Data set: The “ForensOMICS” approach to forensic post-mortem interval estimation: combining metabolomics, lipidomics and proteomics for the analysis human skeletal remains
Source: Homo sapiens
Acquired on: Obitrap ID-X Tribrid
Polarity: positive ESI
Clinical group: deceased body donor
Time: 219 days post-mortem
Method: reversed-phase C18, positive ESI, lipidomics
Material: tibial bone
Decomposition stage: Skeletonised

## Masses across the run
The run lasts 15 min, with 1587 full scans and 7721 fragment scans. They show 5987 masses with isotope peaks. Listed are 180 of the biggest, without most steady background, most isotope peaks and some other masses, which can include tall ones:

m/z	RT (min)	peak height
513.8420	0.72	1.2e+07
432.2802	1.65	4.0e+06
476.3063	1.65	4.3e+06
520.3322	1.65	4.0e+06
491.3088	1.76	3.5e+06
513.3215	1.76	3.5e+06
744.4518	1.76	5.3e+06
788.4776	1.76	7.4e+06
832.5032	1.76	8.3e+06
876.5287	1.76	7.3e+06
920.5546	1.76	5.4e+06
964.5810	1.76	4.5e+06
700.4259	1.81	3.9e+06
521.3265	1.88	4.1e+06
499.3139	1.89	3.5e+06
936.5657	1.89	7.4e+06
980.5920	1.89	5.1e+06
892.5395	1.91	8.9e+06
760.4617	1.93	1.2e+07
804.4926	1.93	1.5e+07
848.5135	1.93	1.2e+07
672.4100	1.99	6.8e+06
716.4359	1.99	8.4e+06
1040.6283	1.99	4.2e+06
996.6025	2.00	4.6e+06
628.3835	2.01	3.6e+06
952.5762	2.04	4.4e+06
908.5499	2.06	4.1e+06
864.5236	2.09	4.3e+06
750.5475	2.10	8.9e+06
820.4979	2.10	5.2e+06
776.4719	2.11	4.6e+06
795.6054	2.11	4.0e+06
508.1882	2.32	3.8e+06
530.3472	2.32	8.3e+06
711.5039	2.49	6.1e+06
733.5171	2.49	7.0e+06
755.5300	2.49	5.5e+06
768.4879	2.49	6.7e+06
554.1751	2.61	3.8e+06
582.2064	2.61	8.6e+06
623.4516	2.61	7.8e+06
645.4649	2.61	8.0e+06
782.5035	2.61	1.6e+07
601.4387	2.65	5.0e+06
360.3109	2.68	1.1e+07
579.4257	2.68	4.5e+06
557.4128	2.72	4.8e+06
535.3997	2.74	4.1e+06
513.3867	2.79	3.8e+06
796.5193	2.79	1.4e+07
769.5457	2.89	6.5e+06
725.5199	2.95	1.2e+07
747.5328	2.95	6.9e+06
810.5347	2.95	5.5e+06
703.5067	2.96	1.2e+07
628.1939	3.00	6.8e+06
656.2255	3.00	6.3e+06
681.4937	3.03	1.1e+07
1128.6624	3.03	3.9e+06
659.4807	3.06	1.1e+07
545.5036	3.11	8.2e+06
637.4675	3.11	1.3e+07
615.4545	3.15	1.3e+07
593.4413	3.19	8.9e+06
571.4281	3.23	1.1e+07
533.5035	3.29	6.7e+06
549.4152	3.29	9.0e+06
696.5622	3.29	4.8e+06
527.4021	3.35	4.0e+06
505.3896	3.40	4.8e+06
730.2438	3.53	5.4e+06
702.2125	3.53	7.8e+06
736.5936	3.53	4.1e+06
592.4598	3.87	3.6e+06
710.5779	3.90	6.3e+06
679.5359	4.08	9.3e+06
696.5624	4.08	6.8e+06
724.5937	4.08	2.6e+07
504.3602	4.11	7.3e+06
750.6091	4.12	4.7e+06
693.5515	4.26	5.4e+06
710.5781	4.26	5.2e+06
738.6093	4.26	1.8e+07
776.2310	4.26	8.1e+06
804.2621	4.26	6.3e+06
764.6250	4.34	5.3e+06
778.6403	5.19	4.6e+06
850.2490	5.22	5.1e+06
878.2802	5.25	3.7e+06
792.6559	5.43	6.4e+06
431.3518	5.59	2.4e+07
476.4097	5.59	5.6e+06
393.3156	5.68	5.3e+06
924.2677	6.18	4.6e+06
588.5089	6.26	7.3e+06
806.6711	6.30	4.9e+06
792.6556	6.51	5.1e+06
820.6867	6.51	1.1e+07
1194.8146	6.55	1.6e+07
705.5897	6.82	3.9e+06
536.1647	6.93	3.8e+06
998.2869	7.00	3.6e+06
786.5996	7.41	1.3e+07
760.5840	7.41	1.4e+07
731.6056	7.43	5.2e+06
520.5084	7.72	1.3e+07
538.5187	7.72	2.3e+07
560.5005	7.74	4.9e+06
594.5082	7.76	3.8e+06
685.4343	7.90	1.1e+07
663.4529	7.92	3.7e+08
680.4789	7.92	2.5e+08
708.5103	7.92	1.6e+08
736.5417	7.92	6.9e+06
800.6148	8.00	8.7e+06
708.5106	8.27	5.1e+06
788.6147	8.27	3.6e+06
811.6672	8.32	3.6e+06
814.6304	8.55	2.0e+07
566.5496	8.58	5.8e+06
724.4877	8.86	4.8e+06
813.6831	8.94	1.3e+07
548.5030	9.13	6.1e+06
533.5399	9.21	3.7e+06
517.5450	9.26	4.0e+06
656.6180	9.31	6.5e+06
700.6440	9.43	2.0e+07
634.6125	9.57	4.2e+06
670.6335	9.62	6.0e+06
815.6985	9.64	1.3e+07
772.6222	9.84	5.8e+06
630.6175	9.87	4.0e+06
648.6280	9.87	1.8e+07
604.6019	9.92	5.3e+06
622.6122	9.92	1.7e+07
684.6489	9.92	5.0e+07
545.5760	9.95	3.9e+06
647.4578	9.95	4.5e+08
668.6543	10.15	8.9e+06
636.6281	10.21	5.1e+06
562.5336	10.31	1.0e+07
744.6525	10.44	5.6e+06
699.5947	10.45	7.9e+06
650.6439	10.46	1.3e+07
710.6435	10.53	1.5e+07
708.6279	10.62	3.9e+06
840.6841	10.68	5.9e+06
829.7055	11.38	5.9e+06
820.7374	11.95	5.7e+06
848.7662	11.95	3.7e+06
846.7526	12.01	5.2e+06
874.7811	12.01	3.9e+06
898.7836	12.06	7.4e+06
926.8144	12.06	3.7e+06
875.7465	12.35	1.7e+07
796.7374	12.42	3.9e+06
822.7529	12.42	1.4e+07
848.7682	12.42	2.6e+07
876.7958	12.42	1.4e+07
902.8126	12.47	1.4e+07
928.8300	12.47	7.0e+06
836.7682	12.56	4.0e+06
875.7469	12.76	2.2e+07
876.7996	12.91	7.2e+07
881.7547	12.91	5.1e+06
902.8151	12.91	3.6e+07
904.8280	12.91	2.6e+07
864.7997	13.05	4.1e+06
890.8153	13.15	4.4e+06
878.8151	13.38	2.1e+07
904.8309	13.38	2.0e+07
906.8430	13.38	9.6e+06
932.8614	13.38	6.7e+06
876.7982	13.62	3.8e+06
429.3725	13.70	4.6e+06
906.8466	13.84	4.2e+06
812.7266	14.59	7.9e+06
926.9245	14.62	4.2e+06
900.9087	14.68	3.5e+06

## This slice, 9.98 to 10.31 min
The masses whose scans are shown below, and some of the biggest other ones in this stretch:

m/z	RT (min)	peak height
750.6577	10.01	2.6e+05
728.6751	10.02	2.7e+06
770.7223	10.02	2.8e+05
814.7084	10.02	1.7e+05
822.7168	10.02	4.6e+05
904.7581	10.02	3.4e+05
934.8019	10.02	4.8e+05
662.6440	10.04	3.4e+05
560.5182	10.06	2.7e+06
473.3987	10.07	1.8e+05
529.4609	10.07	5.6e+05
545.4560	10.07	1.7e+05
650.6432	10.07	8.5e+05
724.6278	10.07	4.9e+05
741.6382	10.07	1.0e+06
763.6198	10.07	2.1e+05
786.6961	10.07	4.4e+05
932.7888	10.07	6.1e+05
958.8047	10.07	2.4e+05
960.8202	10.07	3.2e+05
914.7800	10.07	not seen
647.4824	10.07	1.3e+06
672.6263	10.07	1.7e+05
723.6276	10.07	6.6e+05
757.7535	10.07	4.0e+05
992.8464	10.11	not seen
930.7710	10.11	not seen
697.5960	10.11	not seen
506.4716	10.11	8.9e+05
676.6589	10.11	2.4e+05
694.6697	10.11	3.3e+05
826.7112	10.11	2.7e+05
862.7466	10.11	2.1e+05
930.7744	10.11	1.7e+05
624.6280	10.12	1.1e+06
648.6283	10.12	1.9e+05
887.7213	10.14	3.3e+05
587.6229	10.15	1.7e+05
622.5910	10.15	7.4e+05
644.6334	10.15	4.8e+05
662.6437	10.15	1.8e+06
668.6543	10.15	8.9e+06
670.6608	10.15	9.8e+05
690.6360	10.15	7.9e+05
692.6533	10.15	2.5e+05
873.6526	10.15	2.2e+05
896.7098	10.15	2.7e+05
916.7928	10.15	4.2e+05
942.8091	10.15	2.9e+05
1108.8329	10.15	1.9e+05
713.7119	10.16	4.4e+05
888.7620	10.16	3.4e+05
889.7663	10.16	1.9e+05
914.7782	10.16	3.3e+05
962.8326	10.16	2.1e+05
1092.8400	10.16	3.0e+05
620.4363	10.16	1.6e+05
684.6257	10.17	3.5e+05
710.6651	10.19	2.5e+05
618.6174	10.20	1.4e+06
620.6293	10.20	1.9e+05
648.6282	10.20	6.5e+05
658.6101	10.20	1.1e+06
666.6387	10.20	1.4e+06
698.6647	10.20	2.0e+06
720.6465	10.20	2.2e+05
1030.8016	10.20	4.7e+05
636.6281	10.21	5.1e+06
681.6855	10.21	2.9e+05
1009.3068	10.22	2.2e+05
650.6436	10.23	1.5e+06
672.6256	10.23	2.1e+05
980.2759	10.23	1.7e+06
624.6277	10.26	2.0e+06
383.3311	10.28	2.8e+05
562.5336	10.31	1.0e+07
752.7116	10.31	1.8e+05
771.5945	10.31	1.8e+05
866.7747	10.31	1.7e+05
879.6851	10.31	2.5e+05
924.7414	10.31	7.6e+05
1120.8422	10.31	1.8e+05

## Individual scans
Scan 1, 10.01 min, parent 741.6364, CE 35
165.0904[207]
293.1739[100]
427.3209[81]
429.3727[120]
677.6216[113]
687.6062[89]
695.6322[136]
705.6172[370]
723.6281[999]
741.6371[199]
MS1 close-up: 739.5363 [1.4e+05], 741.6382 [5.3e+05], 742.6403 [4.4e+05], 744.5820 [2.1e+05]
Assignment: Ion formula probably C48H85O5+. (p = 0.58).
Fragment ions: 165.0904: C10H13O2+; 293.1739: C17H25O4+; 427.3209: C28H43O3+; 429.3727: C29H49O2+; 677.6216: C47H81O2+; 687.6062: C48H79O2+; 695.6322: C47H83O3+; 705.6172: C48H81O3+; 723.6281: C48H83O4+; 741.6371: precursor

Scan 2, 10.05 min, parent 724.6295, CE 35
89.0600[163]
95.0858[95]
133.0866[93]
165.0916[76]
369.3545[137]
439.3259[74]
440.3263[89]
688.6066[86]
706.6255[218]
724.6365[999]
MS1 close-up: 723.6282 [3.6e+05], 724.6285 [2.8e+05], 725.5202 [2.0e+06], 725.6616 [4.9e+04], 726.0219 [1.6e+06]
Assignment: Ion formula probably C48H83O4+. What was isolated is the M+1 isotope of that ion. (p = 0.65)

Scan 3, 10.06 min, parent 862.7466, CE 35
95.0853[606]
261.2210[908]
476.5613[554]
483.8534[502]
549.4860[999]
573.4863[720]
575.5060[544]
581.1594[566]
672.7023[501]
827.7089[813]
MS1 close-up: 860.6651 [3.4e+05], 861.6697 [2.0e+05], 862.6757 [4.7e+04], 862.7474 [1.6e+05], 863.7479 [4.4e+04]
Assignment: Ion formula C53H100NO7+; adduct and structure open. This scan alone may not settle the call.

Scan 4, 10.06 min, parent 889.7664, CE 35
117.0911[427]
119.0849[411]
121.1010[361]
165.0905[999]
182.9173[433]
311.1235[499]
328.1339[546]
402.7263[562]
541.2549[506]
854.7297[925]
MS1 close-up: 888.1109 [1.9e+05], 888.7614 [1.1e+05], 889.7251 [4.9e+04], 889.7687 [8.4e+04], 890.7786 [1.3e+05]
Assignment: Ion formula probably C55H102NO7+.

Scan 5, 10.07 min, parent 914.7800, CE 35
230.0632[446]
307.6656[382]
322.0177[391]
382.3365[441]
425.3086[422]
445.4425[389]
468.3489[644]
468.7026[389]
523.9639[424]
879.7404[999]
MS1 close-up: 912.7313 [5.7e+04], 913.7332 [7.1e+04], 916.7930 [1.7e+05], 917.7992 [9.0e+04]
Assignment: Ion formula C57H104NO7+; adduct and structure open. This scan alone may not settle the call.

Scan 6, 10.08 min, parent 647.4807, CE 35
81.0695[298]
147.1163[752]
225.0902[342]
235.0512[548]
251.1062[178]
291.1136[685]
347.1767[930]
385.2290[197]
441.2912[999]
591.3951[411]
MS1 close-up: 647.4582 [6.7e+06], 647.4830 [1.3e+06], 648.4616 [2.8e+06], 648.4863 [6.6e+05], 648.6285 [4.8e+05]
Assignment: Small ions: 147.1163 C11H15+, 81.0695 C6H9+. The spectrum may be mixed.

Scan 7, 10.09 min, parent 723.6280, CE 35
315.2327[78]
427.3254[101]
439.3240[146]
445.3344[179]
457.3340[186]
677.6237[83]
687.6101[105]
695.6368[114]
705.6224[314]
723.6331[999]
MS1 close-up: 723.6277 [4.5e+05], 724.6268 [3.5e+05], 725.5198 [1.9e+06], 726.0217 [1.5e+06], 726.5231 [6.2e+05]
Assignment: Comes out with scan 1, and together they fit one molecule, C48H84O5, as [M+H]+ there and [M+H-H2O]+ here. From this scan alone: Mass differences fit CH2O2 to 677.6237.

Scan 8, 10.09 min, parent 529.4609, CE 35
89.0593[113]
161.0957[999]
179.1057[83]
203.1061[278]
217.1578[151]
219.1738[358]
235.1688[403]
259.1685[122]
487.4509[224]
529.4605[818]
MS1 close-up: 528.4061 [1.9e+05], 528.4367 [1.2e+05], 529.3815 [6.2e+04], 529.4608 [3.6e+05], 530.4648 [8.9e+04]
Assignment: Ion formula probably C35H61O3+. (p = 0.61).
Fragment ions: 161.0957: C11H13O+; 179.1057: C11H15O2+; 203.1061: C13H15O2+; 217.1578: C15H21O+; 219.1738: C15H23O+; 235.1688: C15H23O2+; 259.1685: C17H23O2+; 487.4509: C33H59O2+; 529.4605: precursor

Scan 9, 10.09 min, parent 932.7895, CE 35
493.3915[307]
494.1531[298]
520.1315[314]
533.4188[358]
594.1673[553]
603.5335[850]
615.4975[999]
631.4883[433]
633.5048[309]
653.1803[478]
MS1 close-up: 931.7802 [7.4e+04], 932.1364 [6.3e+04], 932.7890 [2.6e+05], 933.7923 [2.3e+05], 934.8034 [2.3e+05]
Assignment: Ion formula C57H106NO8+; adduct and structure open. (p = 0.91). Likely class: Glycerolipids. This scan alone may not settle the call.
Fragment ions: 493.3915: C33H51NO2+•; 533.4188: C33H57O5+; 603.5335: C39H71O4+; 615.4975: C39H67O5+; 633.5048: C39H69O6+

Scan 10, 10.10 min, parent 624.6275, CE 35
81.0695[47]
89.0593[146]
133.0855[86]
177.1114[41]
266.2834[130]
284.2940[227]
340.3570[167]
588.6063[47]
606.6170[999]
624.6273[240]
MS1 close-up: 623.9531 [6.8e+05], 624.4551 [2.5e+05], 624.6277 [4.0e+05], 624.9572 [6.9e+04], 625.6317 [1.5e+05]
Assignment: Cer 40:0;O2, C40H81NO3, [M+H]+ (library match). Class: ceramide.
Fragment ions: 266.2834: C18H36N+; 284.2940: C18H38NO+; 340.3570: C22H46NO+; 588.6063: C40H78NO+; 606.6170: C40H80NO2+; 624.6273: precursor

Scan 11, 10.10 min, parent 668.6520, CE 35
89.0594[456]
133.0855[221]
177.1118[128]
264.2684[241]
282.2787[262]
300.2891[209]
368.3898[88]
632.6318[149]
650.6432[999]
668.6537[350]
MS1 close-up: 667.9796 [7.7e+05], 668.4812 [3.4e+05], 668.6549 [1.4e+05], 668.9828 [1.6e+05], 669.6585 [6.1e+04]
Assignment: Tentatively the lipid Cer 42:0;O3 (C42H85NO4, [M+H]+). (p = 0.56) The spectrum may be mixed.
Fragment ions: 264.2684: C18H34N+; 282.2787: C18H36NO+; 300.2891: C18H38NO2+; 632.6318: C42H82NO2+; 650.6432: C42H84NO3+; 668.6537: precursor

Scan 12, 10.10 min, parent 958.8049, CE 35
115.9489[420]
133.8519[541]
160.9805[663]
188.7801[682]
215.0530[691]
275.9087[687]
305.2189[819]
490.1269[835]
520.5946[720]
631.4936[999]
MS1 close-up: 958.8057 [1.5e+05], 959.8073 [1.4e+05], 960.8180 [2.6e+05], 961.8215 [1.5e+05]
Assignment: Ion formula probably C59H108NO8+. This scan alone may not settle the call.

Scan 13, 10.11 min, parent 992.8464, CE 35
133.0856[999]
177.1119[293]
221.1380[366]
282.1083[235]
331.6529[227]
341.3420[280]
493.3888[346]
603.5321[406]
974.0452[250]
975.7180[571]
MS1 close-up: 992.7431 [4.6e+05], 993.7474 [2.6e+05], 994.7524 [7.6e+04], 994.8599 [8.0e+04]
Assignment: Unknown.

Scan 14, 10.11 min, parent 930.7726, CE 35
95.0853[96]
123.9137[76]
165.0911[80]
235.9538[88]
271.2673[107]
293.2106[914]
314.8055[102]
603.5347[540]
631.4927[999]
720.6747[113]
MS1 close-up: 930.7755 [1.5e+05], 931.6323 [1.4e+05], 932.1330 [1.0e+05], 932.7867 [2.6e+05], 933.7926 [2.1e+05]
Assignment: Ion C57H104NO8+, likely [M+NH4]+ of C57H100O8; structure open. (p = 0.95). Likely class: Glycerolipids.
Fragment ions: 95.0853: C7H11+; 165.0911: C10H13O2+; 293.2106: C18H29O3+; 603.5347: C39H71O4+; 631.4927: C39H67O6+; 720.6747: C50H88O2+•

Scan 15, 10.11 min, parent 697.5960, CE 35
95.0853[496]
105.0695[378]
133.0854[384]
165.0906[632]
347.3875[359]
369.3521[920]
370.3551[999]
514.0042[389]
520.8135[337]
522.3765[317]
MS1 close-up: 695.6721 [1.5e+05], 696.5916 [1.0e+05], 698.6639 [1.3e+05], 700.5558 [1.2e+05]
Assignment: Ion formula probably C45H78NO4+. What was isolated is the M+1 isotope of that ion.

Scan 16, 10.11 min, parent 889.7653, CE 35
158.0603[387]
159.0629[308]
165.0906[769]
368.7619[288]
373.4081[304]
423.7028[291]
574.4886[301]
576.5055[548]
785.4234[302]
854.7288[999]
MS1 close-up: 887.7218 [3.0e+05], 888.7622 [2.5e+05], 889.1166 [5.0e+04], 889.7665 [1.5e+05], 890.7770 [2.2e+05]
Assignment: Ion formula probably C55H102NO7+. What was isolated is the M+1 isotope of that ion.

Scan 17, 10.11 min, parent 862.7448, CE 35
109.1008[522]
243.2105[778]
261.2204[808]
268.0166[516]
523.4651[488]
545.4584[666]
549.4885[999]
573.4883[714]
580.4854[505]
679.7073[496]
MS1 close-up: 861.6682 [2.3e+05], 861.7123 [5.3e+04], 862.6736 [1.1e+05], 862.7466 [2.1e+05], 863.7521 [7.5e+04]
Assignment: Ion formula C53H100NO7+; adduct and structure open. This scan alone may not settle the call.

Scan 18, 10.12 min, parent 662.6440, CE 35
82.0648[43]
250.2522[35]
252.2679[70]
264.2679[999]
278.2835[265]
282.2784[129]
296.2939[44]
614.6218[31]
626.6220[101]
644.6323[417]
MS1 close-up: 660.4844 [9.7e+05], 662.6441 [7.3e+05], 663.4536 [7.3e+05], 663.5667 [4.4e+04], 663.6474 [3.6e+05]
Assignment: The fragments point to ceramide: Cer 18:1;O2/25:1, C43H83NO3, [M+H]+.
Fragment ions: 82.0648: C5H8N+; 252.2679: C17H34N+; 264.2679: C18H34N+; 278.2835: C19H36N+; 282.2784: C18H36NO+; 296.2939: C19H38NO+; 626.6220: C43H80NO+; 644.6323: C43H82NO2+

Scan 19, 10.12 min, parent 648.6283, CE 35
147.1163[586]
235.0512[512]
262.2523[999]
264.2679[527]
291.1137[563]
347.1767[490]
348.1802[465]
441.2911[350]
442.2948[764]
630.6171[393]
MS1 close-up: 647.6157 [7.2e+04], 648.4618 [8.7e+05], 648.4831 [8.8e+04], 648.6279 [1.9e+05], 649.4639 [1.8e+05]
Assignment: Likely the lipid Cer 42:2;O2 (C42H81NO3, [M+H]+). The spectrum may be mixed.

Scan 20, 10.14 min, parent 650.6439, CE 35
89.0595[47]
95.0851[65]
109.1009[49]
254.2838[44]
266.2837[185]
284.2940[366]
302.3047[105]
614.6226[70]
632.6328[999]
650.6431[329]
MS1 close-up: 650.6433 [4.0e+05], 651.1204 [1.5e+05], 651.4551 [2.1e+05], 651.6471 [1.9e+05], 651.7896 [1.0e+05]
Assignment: Ion formula C42H84NO3+; adduct and structure open. (p = 1.00). Likely class: Sphingolipids.
Fragment ions: 95.0851: C7H11+; 109.1009: C8H13+; 254.2838: C17H36N+; 266.2837: C18H36N+; 284.2940: C18H38NO+; 302.3047: C18H40NO2+; 614.6226: C42H80NO+; 632.6328: C42H82NO2+; 650.6431: precursor

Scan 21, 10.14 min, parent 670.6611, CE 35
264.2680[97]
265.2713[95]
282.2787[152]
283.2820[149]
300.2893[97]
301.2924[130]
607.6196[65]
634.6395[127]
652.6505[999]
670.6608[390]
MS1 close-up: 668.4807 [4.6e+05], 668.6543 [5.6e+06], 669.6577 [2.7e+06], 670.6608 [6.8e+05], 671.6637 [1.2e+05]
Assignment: Ion formula probably C42H86NO4+. What was isolated is the M+2 isotope of that ion.

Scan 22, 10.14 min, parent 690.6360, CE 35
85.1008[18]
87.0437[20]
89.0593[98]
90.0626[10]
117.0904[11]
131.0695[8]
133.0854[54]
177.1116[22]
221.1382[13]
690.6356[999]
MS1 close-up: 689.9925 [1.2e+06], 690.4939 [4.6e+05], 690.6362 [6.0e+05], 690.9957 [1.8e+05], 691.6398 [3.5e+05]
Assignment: Comes out with scan 11, and together they fit one molecule, C42H85NO4, as [M+H]+ there and [M+Na]+ here. Tentatively the lipid Cer 42:0;O3 (C42H85NO4, [M+Na]+). This ion alone may not settle the call. (p = 0.53) The spectrum may be mixed.
Fragment ions: 85.1008: C6H13+; 87.0437: C4H7O2+; 117.0904: C6H13O2+; 131.0695: C6H11O3+; 690.6356: precursor

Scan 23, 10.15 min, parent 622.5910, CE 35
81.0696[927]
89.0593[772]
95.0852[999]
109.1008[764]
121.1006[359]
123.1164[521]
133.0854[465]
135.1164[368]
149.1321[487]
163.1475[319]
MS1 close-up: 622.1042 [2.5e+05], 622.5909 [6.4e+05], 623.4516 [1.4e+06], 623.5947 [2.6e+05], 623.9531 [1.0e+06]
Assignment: Small ions: 163.1475 C12H19+, 149.1321 C11H17+, 135.1164 C10H15+, 123.1164 C9H15+, 121.1006 C9H13+, 109.1008 C8H13+, 95.0852 C7H11+, 89.0593 C4H9O2+, 81.0696 C6H9+. Possible markers: 89.0593 (polyethylene glycol unit).

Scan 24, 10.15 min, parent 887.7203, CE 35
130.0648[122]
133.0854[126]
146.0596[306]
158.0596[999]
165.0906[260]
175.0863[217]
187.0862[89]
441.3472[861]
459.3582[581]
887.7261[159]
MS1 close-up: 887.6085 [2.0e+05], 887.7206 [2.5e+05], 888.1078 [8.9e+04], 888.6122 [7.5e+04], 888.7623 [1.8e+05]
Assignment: Small ions: 130.0648 C9H8N+. The spectrum may be mixed.

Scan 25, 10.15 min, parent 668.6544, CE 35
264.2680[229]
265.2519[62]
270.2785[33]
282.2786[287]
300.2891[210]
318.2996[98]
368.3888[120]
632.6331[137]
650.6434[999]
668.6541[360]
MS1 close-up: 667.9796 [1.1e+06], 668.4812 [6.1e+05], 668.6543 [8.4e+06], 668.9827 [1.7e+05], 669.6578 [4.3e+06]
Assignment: Likely the lipid Cer 42:0;O3 (C42H85NO4, [M+H]+). (p = 0.72).
Fragment ions: 264.2680: C18H34N+; 265.2519: C18H33O+; 282.2786: C18H36NO+; 300.2891: C18H38NO2+; 318.2996: C18H40NO3+; 368.3888: C24H50NO+; 632.6331: C42H82NO2+; 650.6434: C42H84NO3+; 668.6541: precursor

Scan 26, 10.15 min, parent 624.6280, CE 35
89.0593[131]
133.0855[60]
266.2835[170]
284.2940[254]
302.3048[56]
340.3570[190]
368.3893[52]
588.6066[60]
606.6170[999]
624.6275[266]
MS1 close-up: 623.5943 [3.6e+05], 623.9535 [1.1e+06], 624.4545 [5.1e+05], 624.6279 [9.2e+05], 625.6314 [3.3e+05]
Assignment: Cer 40:0;O2, C40H81NO3, [M+H]+ (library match). Compound class: ceramide.
Fragment ions: 266.2835: C18H36N+; 284.2940: C18H38NO+; 302.3048: C18H40NO2+; 340.3570: C22H46NO+; 588.6066: C40H78NO+; 606.6170: C40H80NO2+; 624.6275: precursor

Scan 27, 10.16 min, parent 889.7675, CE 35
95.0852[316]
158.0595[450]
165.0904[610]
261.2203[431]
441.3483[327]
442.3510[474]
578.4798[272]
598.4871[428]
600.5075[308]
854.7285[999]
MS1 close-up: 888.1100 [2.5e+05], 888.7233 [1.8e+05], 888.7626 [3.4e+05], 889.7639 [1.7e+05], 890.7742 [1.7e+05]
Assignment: Ion formula probably C55H102NO7+. What was isolated is the M+1 isotope of that ion.

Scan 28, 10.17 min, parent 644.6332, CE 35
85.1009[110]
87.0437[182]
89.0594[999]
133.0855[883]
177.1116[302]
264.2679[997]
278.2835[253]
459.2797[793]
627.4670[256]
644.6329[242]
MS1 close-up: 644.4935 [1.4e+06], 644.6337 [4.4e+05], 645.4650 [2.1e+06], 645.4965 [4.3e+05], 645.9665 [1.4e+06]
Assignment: Comes out with scan 18, whose fragments include this mass, so it may be a piece broken off in the ion source. Going by this scan only: Ion formula probably C43H82NO2+. This spectrum alone may not be enough to confirm it. (p = 0.83) The spectrum may be mixed.
Fragment ions: 85.1009: C6H13+; 87.0437: C4H7O2+; 264.2679: C18H34N+; 278.2835: C19H36N+; 644.6329: precursor

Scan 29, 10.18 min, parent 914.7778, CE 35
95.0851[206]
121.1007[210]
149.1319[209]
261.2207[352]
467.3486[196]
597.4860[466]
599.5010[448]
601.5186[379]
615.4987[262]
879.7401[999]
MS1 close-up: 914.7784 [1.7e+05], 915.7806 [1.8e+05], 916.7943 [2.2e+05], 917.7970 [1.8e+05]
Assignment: Ion formula probably C57H104NO7+. (p = 0.69).
Fragment ions: 95.0851: C7H11+; 121.1007: C9H13+; 149.1319: C11H17+; 261.2207: C18H29O+; 597.4860: C39H65O4+; 599.5010: C39H67O4+; 601.5186: C39H69O4+; 615.4987: C39H67O5+; 879.7401: C57H99O6+

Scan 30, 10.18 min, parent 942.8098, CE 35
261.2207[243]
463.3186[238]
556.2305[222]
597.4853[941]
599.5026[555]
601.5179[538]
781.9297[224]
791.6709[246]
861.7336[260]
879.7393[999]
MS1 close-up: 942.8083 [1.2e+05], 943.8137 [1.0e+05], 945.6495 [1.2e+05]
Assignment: Ion C59H108NO7+, likely [M+NH4]+ of C59H104O7; structure open. This scan alone may not settle the call. (p = 0.77).
Fragment ions: 261.2207: C18H29O+; 463.3186: C31H43O3+; 597.4853: C39H65O4+; 599.5026: C39H67O4+; 601.5179: C39H69O4+; 791.6709: C49H91O7+; 861.7336: C57H97O5+; 879.7393: C57H99O6+

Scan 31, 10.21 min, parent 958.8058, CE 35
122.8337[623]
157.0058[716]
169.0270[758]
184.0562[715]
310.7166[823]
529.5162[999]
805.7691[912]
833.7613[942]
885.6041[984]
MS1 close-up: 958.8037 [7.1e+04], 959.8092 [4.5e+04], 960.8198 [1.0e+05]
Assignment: Ion formula probably C59H108NO8+. This scan alone may not settle the call.

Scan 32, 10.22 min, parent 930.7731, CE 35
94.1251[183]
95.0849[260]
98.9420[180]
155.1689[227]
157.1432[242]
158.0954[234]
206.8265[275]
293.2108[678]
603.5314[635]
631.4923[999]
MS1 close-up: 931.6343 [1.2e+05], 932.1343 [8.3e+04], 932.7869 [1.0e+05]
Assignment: Ion formula C57H104NO8+; adduct and structure open. (p = 0.99). Likely class: Glycerolipids.
Fragment ions: 95.0849: C7H11+; 158.0954: C11H12N+; 293.2108: C18H29O3+; 603.5314: C39H71O4+; 631.4923: C39H67O6+

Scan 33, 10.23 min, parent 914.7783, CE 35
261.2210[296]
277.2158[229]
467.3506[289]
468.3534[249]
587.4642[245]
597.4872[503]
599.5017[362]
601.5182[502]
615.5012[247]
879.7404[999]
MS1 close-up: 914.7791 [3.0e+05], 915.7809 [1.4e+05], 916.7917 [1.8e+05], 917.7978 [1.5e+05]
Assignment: Ion C57H104NO7+, likely [M+NH4]+ of C57H100O7; structure open. (p = 0.90). Likely class: Glycerolipids.
Fragment ions: 261.2210: C18H29O+; 277.2158: C18H29O2+; 467.3506: C31H47O3+; 587.4642: C37H63O5+; 597.4872: C39H65O4+; 599.5017: C39H67O4+; 601.5182: C39H69O4+; 879.7404: C57H99O6+

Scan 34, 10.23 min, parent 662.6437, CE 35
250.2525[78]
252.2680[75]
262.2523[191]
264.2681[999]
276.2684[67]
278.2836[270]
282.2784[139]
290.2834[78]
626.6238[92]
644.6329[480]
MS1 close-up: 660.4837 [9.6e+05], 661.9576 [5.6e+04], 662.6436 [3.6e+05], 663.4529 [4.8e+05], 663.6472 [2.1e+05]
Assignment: [M+H]+ of Cer 18:1;O2/25:1, C43H83NO3 (rule-based lipid annotation).
Fragment ions: 250.2525: C17H32N+; 252.2680: C17H34N+; 262.2523: C18H32N+; 264.2681: C18H34N+; 276.2684: C19H34N+; 278.2836: C19H36N+; 282.2784: C18H36NO+; 290.2834: C20H36N+; 626.6238: C43H80NO+; 644.6329: C43H82NO2+

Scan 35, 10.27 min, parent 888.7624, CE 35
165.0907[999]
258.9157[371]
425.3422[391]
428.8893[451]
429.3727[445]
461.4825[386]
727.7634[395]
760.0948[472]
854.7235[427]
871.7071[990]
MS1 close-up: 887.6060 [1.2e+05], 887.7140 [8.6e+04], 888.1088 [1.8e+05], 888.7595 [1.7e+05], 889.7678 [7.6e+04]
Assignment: Ion formula probably C55H102NO7+. This scan alone may not settle the call. Some main peaks are unassigned, so the spectrum may be mixed.

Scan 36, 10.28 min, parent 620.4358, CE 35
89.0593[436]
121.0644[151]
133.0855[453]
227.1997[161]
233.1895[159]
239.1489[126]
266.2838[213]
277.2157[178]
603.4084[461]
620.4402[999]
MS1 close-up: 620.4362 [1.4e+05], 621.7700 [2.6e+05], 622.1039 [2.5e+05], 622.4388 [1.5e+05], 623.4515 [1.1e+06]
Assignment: Mass differences fit NH3 to 603.4084. Small ions: 121.0644 C8H9O+, 89.0593 C4H9O2+. Possible markers: 89.0593 (polyethylene glycol unit).

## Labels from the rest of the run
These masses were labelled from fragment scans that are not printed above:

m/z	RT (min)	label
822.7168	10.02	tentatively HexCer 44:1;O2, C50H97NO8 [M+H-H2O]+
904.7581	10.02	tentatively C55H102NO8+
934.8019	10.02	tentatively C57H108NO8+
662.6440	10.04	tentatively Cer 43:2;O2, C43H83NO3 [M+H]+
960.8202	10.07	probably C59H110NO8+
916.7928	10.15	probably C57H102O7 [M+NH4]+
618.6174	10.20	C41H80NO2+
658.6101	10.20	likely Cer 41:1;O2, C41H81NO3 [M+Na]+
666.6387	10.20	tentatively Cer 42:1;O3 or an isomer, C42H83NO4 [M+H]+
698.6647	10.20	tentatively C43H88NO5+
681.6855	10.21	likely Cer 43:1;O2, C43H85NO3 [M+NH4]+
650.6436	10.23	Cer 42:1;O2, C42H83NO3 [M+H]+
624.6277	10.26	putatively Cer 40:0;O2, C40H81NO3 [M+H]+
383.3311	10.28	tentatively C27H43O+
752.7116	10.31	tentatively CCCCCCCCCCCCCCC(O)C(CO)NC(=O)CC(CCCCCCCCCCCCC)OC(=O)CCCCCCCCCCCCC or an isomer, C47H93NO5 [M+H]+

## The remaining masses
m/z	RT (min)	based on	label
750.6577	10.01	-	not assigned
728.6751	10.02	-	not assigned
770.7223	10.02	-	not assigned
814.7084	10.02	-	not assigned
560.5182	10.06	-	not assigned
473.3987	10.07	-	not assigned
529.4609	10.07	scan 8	tentatively C35H61O3+
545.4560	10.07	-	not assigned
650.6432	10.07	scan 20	C42H84NO3+
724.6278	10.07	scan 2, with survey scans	probably an isotope peak of 723.6276
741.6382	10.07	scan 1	tentatively C48H85O5+, which with 763.6198 and 723.6276 fits [M+H]+ of C48H84O5
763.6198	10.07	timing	probably [M+Na]+ of the molecule that gives 741.6382 (tentatively C48H84O5)
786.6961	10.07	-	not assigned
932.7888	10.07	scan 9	probably C57H106NO8+
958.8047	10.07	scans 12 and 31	tentatively C59H108NO8+
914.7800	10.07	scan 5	probably C57H104NO7+ (not in the survey scan, so doubtful)
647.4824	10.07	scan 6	not assigned
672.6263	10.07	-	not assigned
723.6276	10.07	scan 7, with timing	probably [M+H-H2O]+ of the molecule that gives 741.6382 (tentatively C48H84O5)
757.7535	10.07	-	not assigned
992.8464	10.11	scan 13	not assigned
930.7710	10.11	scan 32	C57H104NO8+ (not in the survey scan, so doubtful)
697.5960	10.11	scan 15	perhaps an isotope peak of C45H78NO4+ (not in the survey scan, so doubtful)
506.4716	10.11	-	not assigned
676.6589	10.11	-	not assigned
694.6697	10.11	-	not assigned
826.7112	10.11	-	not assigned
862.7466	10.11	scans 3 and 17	probably C53H100NO7+
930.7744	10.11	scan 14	probably C57H100O8 [M+NH4]+
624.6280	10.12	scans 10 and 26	putatively Cer 40:0;O2, C40H81NO3 [M+H]+
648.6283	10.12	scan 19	likely Cer 42:2;O2, C42H81NO3 [M+H]+ (the spectrum may be mixed)
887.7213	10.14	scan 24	not assigned
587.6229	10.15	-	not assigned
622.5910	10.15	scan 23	not assigned
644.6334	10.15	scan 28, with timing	C43H82NO2+, probably an in-source fragment of the molecule that gives 662.6437 (Cer 18:1;O2/25:1)
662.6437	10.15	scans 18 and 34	Cer 18:1;O2/25:1, C43H83NO3 [M+H]+
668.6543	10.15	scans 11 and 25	likely Cer 42:0;O3, C42H85NO4 [M+H]+
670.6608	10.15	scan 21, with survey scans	probably an isotope peak of 668.6543
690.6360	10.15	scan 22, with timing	probably [M+Na]+ of the molecule that gives 668.6543 (likely Cer 42:0;O3)
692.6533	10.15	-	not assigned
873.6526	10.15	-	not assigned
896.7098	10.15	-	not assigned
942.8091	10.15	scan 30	probably C59H104O7 [M+NH4]+
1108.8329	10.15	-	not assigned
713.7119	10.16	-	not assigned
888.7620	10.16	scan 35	tentatively C55H102NO7+ (the spectrum may be mixed)
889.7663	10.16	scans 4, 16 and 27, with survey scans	probably an isotope peak of 888.7620
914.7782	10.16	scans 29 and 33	probably C57H100O7 [M+NH4]+
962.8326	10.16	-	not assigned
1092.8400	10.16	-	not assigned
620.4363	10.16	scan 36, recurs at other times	not assigned (perhaps background, or a peak's tail)
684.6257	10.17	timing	probably [M+Na]+ of the molecule that gives 662.6437 (Cer 18:1;O2/25:1)
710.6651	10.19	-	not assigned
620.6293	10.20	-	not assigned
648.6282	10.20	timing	probably [M+H-H2O]+ of the molecule that gives 666.6387 (tentatively Cer 42:1;O3 or an isomer)
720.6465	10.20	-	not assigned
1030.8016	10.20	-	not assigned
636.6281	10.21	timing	probably [M+H]+ of the molecule that gives 658.6101 (likely Cer 41:1;O2)
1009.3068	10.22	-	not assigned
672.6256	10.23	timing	probably [M+Na]+ of the molecule that gives 650.6436 (Cer 42:1;O2)
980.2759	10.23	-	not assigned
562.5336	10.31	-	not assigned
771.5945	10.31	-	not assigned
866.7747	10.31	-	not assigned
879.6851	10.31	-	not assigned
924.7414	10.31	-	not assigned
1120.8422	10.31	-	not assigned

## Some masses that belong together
- At 10.07 min, 3 masses probably come from one molecule, C48H84O5: 741.6382 [M+H]+, 763.6198 [M+Na]+ and 723.6276 [M+H-H2O]+.
- At 10.15 min, 2 masses probably come from one molecule, likely Cer 42:0;O3 (C42H85NO4): 668.6543 [M+H]+ and 690.6360 [M+Na]+.
- At 10.15 min, 3 masses probably come from one molecule, Cer 18:1;O2/25:1 (C43H83NO3): 662.6437 [M+H]+, 684.6257 [M+Na]+ and 644.6334 fragment.
- At 10.20 min, 2 masses probably come from one molecule, likely Cer 41:1;O2 (C41H81NO3): 658.6101 [M+Na]+ and 636.6281 [M+H]+.
- At 10.20 min, 2 masses probably come from one molecule, tentatively Cer 42:1;O3 or an isomer (C42H83NO4): 666.6387 [M+H]+ and 648.6282 [M+H-H2O]+.
- At 10.23 min, 2 masses probably come from one molecule, Cer 42:1;O2 (C42H83NO3): 650.6436 [M+H]+ and 672.6256 [M+Na]+.